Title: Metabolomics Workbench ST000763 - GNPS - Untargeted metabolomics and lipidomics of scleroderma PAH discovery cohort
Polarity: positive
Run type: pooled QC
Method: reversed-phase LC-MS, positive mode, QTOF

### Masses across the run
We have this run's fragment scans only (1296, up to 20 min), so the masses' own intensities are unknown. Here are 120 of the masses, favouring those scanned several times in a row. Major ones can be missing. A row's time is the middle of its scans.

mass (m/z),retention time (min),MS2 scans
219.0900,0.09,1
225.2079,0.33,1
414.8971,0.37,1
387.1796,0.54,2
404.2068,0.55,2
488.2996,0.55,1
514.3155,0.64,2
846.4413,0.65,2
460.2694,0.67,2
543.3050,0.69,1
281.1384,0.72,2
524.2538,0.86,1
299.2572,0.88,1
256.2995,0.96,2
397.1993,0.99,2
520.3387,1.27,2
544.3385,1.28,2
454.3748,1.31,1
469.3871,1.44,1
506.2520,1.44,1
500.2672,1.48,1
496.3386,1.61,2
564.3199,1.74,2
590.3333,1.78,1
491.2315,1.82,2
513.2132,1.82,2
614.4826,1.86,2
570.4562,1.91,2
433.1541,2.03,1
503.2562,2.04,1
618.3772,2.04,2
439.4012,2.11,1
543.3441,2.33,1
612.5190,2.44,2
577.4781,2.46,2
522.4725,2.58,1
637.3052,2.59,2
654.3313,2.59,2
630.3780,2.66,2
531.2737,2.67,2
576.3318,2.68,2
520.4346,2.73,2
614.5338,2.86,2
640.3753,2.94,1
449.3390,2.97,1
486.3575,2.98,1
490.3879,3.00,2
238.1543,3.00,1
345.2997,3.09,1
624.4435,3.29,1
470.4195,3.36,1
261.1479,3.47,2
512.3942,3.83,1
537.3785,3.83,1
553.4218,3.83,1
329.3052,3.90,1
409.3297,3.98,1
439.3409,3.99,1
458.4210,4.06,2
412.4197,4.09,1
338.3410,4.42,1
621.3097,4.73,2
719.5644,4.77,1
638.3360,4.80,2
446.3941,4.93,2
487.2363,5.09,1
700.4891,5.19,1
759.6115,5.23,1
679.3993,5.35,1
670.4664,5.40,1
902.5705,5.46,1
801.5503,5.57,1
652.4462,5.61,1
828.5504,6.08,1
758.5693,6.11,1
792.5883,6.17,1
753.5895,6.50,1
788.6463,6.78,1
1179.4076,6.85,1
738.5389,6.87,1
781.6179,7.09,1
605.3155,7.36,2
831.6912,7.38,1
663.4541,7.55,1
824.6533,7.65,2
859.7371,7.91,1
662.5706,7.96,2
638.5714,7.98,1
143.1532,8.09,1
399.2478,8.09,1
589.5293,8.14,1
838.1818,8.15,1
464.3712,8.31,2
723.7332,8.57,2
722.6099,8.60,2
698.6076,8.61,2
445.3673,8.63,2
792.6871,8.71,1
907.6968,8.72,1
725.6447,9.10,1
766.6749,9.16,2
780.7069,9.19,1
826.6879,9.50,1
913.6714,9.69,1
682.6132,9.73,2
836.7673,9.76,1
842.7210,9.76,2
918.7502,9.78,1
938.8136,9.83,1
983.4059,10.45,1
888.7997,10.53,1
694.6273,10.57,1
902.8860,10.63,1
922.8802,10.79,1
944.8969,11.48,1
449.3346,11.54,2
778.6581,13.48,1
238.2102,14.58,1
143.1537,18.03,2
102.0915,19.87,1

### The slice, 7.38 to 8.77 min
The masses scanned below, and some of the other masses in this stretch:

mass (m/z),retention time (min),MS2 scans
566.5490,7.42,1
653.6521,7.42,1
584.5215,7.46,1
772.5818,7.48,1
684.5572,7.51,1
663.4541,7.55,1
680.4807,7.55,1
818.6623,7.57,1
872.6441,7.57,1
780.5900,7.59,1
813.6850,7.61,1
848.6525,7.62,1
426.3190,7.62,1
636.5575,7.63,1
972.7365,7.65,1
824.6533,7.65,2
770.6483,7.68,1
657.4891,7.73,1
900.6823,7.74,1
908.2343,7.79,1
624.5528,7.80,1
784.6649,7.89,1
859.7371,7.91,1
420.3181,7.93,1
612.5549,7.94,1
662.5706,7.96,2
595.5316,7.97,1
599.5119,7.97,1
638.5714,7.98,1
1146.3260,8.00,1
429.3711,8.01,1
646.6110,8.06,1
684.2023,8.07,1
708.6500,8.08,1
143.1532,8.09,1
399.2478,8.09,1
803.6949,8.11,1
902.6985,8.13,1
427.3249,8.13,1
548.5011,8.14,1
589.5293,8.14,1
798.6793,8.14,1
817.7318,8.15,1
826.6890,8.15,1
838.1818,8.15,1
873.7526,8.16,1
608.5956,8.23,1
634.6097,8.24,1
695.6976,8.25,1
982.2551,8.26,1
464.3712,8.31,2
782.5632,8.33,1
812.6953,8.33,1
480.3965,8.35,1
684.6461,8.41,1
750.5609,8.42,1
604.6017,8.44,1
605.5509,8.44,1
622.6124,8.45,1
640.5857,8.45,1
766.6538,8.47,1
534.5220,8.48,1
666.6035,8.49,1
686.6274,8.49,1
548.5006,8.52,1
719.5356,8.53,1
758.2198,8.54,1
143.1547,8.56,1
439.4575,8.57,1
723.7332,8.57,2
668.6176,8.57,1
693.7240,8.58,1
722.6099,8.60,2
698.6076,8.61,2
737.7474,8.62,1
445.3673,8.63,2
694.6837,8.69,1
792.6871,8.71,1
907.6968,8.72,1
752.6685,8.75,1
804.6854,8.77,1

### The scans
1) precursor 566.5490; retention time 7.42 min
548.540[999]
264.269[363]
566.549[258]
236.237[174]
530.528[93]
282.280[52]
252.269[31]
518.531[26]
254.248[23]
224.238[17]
Level 3: Cer 36:1;O2 | C36H71NO3 | [M+H]+. Only the total of carbons and double bonds is known.
Annotated peaks:
- 236.237: C16H30N+
- 264.269: C18H34N+
- 282.280: C18H36NO+
- 530.528: C36H68NO+
- 548.540: C36H70NO2+
- 566.549: precursor

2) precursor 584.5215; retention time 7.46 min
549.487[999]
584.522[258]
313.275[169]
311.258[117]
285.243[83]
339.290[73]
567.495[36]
Likely formula C35H66O5 ([M+NH4]+, ion C35H70NO5+).
Annotated peaks:
- 285.243: C17H33O3+
- 311.258: C19H35O3+
- 313.275: C19H37O3+
- 339.290: C21H39O3+
- 549.487: C35H65O4+
- 584.522: precursor

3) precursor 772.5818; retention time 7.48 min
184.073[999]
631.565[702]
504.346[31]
Composition C43H83NO8P+; not identified further.
Annotated peaks:
- 184.073: C5H15NO4P+
- 631.565: C41H75O4+

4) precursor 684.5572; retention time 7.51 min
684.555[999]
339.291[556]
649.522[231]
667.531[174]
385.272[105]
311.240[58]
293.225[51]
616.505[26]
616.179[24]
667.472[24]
[M+NH4]+ of DG 18:1_22:6, C43H70O5 (rule-based lipid annotation).
Annotated peaks:
- 293.225: C22H29+
- 339.291: C21H39O3+
- 385.272: C25H37O3+
- 649.522: C43H69O4+
- 667.531: C43H71O5+
- 684.555: precursor

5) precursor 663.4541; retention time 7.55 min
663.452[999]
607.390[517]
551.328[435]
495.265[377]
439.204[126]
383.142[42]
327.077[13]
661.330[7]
[M+H]+, C42H63O4P, CC(C)(C)c1ccc(OP(=O)(Oc2ccc(C(C)(C)C)cc2C(C)(C)C)Oc2ccc(C(C)(C)C)cc2C(C)(C)C)c(C(C)(C)C)c1, Tris(2,4-di-tert-butylphenyl)phosphate [level 2] A positional isomer or stereoisomer could give the same spectrum.
Annotated peaks:
- 383.142: C22H24O4P+
- 439.204: C26H32O4P+
- 495.265: C30H40O4P+
- 551.328: C34H48O4P+
- 607.390: C38H56O4P+
- 663.452: precursor

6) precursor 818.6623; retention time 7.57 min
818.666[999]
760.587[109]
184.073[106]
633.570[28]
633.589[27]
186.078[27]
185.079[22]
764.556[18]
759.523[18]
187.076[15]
Fragments are those of a phosphatidylcholine. Mass fits PC 38:0, C46H92NO8P, as [M+H]+. Sum composition; the individual chains are not resolved.
Annotated peaks:
- 184.073: C5H15NO4P+
- 187.076: C12H11O2+
- 633.589: C44H75NO+•
- 760.587: C42H83NO8P+
- 818.666: precursor

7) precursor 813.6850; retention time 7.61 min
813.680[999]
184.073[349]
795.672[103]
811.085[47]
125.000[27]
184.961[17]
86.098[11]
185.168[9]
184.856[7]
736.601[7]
SM 42:2;O2, C47H93N2O6P, [M+H]+; sphingomyelin by its class-specific fragments.
Annotated peaks:
- 125.000: C2H6O4P+
- 184.073: C5H15NO4P+
- 795.672: C47H92N2O5P+
- 813.680: precursor

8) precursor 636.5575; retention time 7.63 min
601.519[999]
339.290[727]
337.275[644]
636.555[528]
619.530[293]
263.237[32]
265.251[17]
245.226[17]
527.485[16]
Fragments are those of a diacylglycerol. Mass fits DG 18:1_18:2, C39H70O5, as [M+NH4]+. Chain lengths come from the fragments; sn-positions and double-bond positions are open.
Annotated peaks:
- 337.275: C21H37O3+
- 339.290: C21H39O3+
- 601.519: C39H69O4+
- 619.530: C39H71O5+
- 636.555: precursor

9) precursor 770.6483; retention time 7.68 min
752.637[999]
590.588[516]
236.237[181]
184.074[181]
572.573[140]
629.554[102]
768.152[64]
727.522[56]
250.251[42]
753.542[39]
Likely formula C45H87NO8 ([M+H]+, ion C45H88NO8+). Likely class: Sphingolipids.
Annotated peaks:
- 236.237: C16H30N+
- 572.573: C39H74NO+
- 590.588: C39H76NO2+
- 752.637: C45H86NO7+

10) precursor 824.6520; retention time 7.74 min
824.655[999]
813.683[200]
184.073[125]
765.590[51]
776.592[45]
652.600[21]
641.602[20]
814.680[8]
ether phosphatidylcholine; PC O-40:4; C48H90NO7P; [M+H]+.
Annotated peaks:
- 184.073: C5H15NO4P+
- 776.592: C46H83NO6P+
- 824.655: precursor

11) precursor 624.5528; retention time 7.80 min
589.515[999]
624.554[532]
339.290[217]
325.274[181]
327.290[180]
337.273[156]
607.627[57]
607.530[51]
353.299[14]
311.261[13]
Fragments are those of a diacylglycerol. Mass fits DG 35:2, C38H70O5, as [M+NH4]+.
Annotated peaks:
- 325.274: C20H37O3+
- 327.290: C20H39O3+
- 337.273: C21H37O3+
- 339.290: C21H39O3+
- 607.530: C38H71O5+
- 624.554: precursor

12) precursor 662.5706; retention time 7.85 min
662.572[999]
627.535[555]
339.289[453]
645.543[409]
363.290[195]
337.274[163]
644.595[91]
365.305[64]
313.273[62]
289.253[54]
Fragments are those of a diacylglycerol. Mass fits DG 38:4, C41H72O5, as [M+NH4]+.
Annotated peaks:
- 289.253: C20H33O+
- 313.273: C19H37O3+
- 337.274: C21H37O3+
- 339.289: C21H39O3+
- 363.290: C23H39O3+
- 365.305: C23H41O3+
- 627.535: C41H71O4+
- 645.543: C41H73O5+
- 662.572: precursor

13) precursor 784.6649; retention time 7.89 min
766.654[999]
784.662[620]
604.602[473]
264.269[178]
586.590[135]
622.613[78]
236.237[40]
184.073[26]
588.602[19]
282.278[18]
Likely formula C46H89NO8 ([M+H]+, ion C46H90NO8+).
Annotated peaks:
- 264.269: C18H34N+
- 586.590: C40H76NO+
- 604.602: C40H78NO2+
- 622.613: C40H80NO3+
- 766.654: C46H88NO7+
- 784.662: precursor

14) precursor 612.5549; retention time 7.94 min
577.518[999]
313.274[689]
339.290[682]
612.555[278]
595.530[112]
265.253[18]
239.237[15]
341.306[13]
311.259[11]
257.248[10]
DG 16:0_18:1, C37H70O5, [M+NH4]+; diacylglycerol by its class-specific fragments.
Annotated peaks:
- 313.274: C19H37O3+
- 339.290: C21H39O3+
- 577.518: C37H69O4+
- 595.530: C37H71O5+
- 612.555: precursor

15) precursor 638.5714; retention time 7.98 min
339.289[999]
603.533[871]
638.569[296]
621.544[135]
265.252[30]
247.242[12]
Lipid: DG 18:1_18:1 (C39H72O5, [M+NH4]+).
Annotated peaks:
- 339.289: C21H39O3+
- 603.533: C39H71O4+
- 621.544: C39H73O5+
- 638.569: precursor

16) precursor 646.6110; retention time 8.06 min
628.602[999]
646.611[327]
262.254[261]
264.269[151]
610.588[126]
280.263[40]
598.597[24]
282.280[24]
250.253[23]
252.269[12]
Likely formula C42H79NO3 ([M+H]+, ion C42H80NO3+).
Annotated peaks:
- 262.254: C18H32N+
- 264.269: C18H34N+
- 628.602: C42H78NO2+
- 646.611: precursor

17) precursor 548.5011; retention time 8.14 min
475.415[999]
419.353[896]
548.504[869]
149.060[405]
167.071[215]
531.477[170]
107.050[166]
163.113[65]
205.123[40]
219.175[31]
Composition C35H66NO3+; not identified further. Likely class: Fatty Acyls.
Annotated peaks:
- 107.050: C7H7O+
- 149.060: C9H9O2+
- 163.113: C11H15O+
- 167.071: C9H11O3+
- 419.353: C27H47O3+
- 475.415: C31H55O3+
- 531.477: C35H63O3+
- 548.504: precursor

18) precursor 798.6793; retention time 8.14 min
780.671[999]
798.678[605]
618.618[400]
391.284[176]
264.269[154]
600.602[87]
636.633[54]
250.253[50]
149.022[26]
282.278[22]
Likely formula C47H91NO8 ([M+H]+, ion C47H92NO8+).
Annotated peaks:
- 250.253: C17H32N+
- 264.269: C18H34N+
- 391.284: C24H39O4+
- 618.618: C41H80NO2+
- 636.633: C41H82NO3+
- 780.671: C47H90NO7+
- 798.678: precursor

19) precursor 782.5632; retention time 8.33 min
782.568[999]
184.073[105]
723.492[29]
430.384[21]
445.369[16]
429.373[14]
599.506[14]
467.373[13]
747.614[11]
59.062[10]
Composition C42H82NNaO8P+; not identified further. Likely class: Glycerophospholipids.
Annotated peaks:
- 445.369: C29H49O3+
- 599.506: C39H67O4+
- 723.492: C39H73NaO8P+
- 782.568: precursor

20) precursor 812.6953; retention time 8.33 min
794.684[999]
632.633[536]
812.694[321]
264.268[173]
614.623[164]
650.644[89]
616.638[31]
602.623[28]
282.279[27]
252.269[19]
Likely formula C48H93NO8 ([M+H]+, ion C48H94NO8+).
Annotated peaks:
- 264.268: C18H34N+
- 614.623: C42H80NO+
- 632.633: C42H82NO2+
- 650.644: C42H84NO3+
- 794.684: C48H92NO7+
- 812.694: precursor

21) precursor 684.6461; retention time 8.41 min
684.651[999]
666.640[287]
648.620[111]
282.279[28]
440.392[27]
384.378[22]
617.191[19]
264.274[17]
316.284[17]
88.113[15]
A weak lead: Cer 42:0;O4, C42H85NO5, [M+H]+. A better scan would help confirm this.
Annotated peaks:
- 88.113: C5H14N+
- 282.279: C18H36NO+
- 316.284: C18H38NO3+
- 666.640: C42H84NO4+
- 684.651: precursor

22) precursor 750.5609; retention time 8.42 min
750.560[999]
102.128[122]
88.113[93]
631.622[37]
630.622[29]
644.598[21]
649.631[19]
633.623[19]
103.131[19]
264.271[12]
Fragments with one fitting formula: 102.128 C6H16N+, 88.113 C5H14N+. Formula: undetermined. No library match.

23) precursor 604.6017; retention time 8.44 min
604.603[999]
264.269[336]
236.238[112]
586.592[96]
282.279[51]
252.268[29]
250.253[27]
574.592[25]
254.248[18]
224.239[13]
Composition C40H78NO2+; not identified further.
Annotated peaks:
- 236.238: C16H30N+
- 250.253: C17H32N+
- 252.268: C17H34N+
- 254.248: C16H32NO+
- 264.269: C18H34N+
- 282.279: C18H36NO+
- 574.592: C39H76NO+
- 586.592: C40H76NO+
- 604.603: precursor

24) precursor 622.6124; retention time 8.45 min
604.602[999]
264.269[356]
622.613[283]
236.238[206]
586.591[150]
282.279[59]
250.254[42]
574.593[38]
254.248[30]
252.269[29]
Cer 40:1;O2, C40H79NO3, [M+H]+; ceramide by its class-specific fragments. Only the total of carbons and double bonds is known.
Annotated peaks:
- 236.238: C16H30N+
- 250.254: C17H32N+
- 264.269: C18H34N+
- 282.279: C18H36NO+
- 586.591: C40H76NO+
- 604.602: C40H78NO2+
- 622.613: precursor

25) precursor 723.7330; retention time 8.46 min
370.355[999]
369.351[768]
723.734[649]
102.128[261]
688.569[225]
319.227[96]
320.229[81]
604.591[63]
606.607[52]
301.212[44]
Fragments with one fitting formula: 102.128 C6H16N+. Formula candidates: C46H95N2O3+, score 0.42. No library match.

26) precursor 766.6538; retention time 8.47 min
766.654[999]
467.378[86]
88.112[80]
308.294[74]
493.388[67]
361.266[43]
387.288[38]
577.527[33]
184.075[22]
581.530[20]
Tentative composition C46H88NO7+.
Annotated peaks:
- 88.112: C5H14N+
- 184.075: C12H10NO+
- 308.294: C20H38NO+
- 387.288: C25H39O3+
- 493.388: C30H53O5+
- 766.654: precursor

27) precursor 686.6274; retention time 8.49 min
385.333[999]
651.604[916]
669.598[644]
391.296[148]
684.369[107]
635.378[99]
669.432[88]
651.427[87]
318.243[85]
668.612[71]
Tentative composition C41H84NO6+. Another ion of the same compound would help confirm this.

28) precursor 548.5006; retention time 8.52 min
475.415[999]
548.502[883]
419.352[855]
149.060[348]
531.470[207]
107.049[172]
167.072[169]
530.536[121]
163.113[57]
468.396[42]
Likely Irganox 1076, CCCCCCCCCCCCCCCCCCOC(=O)CCc1cc(C(C)(C)C)c(O)c(C(C)(C)C)c1 or a close isomer (C35H62O3, [M+NH4]+). Likely class: Fatty Acyls.
Ranked candidates for C35H62O3 [M+NH4]+:
- Irganox 1076, CCCCCCCCCCCCCCCCCCOC(=O)CCc1cc(C(C)(C)C)c(O)c(C(C)(C)C)c1, p=39%
- octadecyl 3-(2,3-ditert-butyl-4-hydroxyphenyl)propanoate, CCCCCCCCCCCCCCCCCCOC(=O)CCc1ccc(O)c(C(C)(C)C)c1C(C)(C)C, p=3%
- none of these, p=58%
Annotated peaks:
- 107.049: C7H7O+
- 149.060: C9H9O2+
- 163.113: C11H15O+
- 419.352: C27H47O3+
- 475.415: C31H55O3+
- 548.502: precursor

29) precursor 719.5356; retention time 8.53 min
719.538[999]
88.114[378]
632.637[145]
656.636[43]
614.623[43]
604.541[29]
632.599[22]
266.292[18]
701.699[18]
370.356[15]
Composition C45H76KO4+; not identified further. Another ion of the same compound would help confirm this.

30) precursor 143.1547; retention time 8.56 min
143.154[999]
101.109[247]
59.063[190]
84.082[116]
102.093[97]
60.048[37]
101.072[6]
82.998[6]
Tentative composition C8H19N2+. This spectrum alone may not be enough to confirm it.

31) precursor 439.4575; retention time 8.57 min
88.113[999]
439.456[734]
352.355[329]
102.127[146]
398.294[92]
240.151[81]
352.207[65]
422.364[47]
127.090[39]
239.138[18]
Fragments with one fitting formula: 102.127 C6H16N+, 88.113 C5H14N+. Formula: undetermined. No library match.

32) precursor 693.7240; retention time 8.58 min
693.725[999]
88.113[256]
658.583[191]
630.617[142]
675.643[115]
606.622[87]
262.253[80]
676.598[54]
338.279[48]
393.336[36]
Likely inorganic or metal-containing ion. A better scan would help confirm this.

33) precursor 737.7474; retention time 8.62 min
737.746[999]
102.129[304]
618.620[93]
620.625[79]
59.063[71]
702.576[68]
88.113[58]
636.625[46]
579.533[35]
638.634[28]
Fragments with one fitting formula: 102.129 C6H16N+, 88.113 C5H14N+. Formula candidates: C47H97N2O3+, score 0.25. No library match.

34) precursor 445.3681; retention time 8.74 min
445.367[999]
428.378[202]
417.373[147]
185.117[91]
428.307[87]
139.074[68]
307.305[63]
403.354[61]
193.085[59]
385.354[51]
Composition C29H49O3+; not identified further. A better scan would help confirm this.

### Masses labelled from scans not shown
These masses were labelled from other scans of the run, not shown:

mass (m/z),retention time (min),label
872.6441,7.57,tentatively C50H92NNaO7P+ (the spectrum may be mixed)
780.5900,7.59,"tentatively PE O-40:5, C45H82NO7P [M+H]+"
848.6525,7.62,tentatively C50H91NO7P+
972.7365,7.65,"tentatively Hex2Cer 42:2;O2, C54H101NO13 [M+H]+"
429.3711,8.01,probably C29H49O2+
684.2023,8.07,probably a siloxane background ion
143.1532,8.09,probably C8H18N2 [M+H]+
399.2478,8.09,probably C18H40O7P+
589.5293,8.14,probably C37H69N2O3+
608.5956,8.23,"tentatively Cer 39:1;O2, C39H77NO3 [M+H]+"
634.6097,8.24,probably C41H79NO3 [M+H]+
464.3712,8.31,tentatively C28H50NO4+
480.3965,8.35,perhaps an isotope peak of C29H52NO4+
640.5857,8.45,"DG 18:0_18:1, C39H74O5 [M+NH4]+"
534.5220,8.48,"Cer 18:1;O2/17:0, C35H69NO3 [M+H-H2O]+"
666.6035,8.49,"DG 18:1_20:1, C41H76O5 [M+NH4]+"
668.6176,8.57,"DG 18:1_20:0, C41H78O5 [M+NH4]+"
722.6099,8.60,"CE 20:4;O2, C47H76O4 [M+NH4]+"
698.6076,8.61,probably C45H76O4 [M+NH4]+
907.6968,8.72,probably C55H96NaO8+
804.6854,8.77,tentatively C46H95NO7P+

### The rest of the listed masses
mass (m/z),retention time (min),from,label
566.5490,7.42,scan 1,"Cer 36:1;O2, C36H71NO3 [M+H]+"
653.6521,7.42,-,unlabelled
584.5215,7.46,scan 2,probably C35H66O5 [M+NH4]+
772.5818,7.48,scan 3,C43H83NO8P+
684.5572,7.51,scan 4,"DG 18:1_22:6, C43H70O5 [M+NH4]+"
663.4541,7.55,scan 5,"putatively Tris(2,4-di-tert-butylphenyl)phosphate, C42H63O4P [M+H]+, usually a lab contaminant"
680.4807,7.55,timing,"probably [M+NH4]+ of the molecule that gives 663.4541 (putatively Tris(2,4-di-tert-butylphenyl)phosphate), usually a lab contaminant"
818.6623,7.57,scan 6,"PC 38:0, C46H92NO8P [M+H]+"
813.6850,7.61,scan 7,"SM 42:2;O2, C47H93N2O6P [M+H]+"
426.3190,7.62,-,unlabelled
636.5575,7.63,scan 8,"DG 18:1_18:2, C39H70O5 [M+NH4]+"
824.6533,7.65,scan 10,"PC O-40:4, C48H90NO7P [M+H]+"
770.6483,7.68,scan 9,probably C45H87NO8 [M+H]+
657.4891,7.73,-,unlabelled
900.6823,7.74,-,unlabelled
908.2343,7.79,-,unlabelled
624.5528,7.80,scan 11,"DG 35:2, C38H70O5 [M+NH4]+"
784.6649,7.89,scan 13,probably C46H89NO8 [M+H]+
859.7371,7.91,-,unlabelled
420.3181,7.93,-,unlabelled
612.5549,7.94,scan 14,"DG 16:0_18:1, C37H70O5 [M+NH4]+"
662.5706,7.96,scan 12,"DG 38:4, C41H72O5 [M+NH4]+"
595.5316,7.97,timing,probably [M+H]+ of the molecule that gives 612.5549 (DG 16:0_18:1)
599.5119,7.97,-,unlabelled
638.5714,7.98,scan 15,"DG 18:1_18:1, C39H72O5 [M+NH4]+"
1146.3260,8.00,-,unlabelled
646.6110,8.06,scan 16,probably C42H79NO3 [M+H]+
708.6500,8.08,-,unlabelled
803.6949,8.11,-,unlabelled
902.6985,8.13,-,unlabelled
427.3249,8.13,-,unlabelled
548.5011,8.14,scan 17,C35H66NO3+
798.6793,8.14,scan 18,probably C47H91NO8 [M+H]+
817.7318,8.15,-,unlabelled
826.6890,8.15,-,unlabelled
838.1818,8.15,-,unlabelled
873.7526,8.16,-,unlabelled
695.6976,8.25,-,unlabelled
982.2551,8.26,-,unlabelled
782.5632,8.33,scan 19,C42H82NNaO8P+
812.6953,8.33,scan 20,probably C48H93NO8 [M+H]+
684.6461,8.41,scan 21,"tentatively Cer 42:0;O4, C42H85NO5 [M+H]+"
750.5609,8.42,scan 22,unlabelled
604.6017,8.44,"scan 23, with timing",probably [M+H-H2O]+ of the molecule that gives 622.6124 (Cer 40:1;O2)
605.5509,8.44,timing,probably [M+H-H2O]+ of the molecule that gives 640.5857 (DG 18:0_18:1)
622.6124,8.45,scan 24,"Cer 40:1;O2, C40H79NO3 [M+H]+"
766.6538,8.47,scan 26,tentatively C46H88NO7+
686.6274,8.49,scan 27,tentatively C41H84NO6+
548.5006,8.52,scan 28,"likely Irganox 1076 or an isomer, C35H62O3 [M+NH4]+, usually a lab contaminant"
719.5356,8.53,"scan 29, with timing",probably [M+K]+ of the molecule that gives 698.6076 (C45H76O4)
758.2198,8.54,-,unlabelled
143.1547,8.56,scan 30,tentatively C8H19N2+
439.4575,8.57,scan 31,unlabelled
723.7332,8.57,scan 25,unlabelled
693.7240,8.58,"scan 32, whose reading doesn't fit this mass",unlabelled
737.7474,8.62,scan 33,unlabelled
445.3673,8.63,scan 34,probably C29H49O3+
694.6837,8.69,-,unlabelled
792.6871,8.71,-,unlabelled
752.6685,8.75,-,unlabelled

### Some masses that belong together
- At 7.55 min, 2 masses probably come from one molecule, putatively Tris(2,4-di-tert-butylphenyl)phosphate (C42H63O4P), usually a lab contaminant: 663.4541 [M+H]+ and 680.4807 [M+NH4]+.
- At 7.94 min, 2 masses probably come from one molecule, DG 16:0_18:1 (C37H70O5): 612.5549 [M+NH4]+ and 595.5316 [M+H]+.
- At 8.45 min, 2 masses probably come from one molecule, Cer 40:1;O2 (C40H79NO3): 622.6124 [M+H]+ and 604.6017 [M+H-H2O]+.
- At 8.45 min, 2 masses probably come from one molecule, DG 18:0_18:1 (C39H74O5): 640.5857 [M+NH4]+ and 605.5509 [M+H-H2O]+.
- At 8.61 min, 2 masses probably come from one molecule, C45H76O4: 698.6076 [M+NH4]+ and 719.5356 [M+K]+.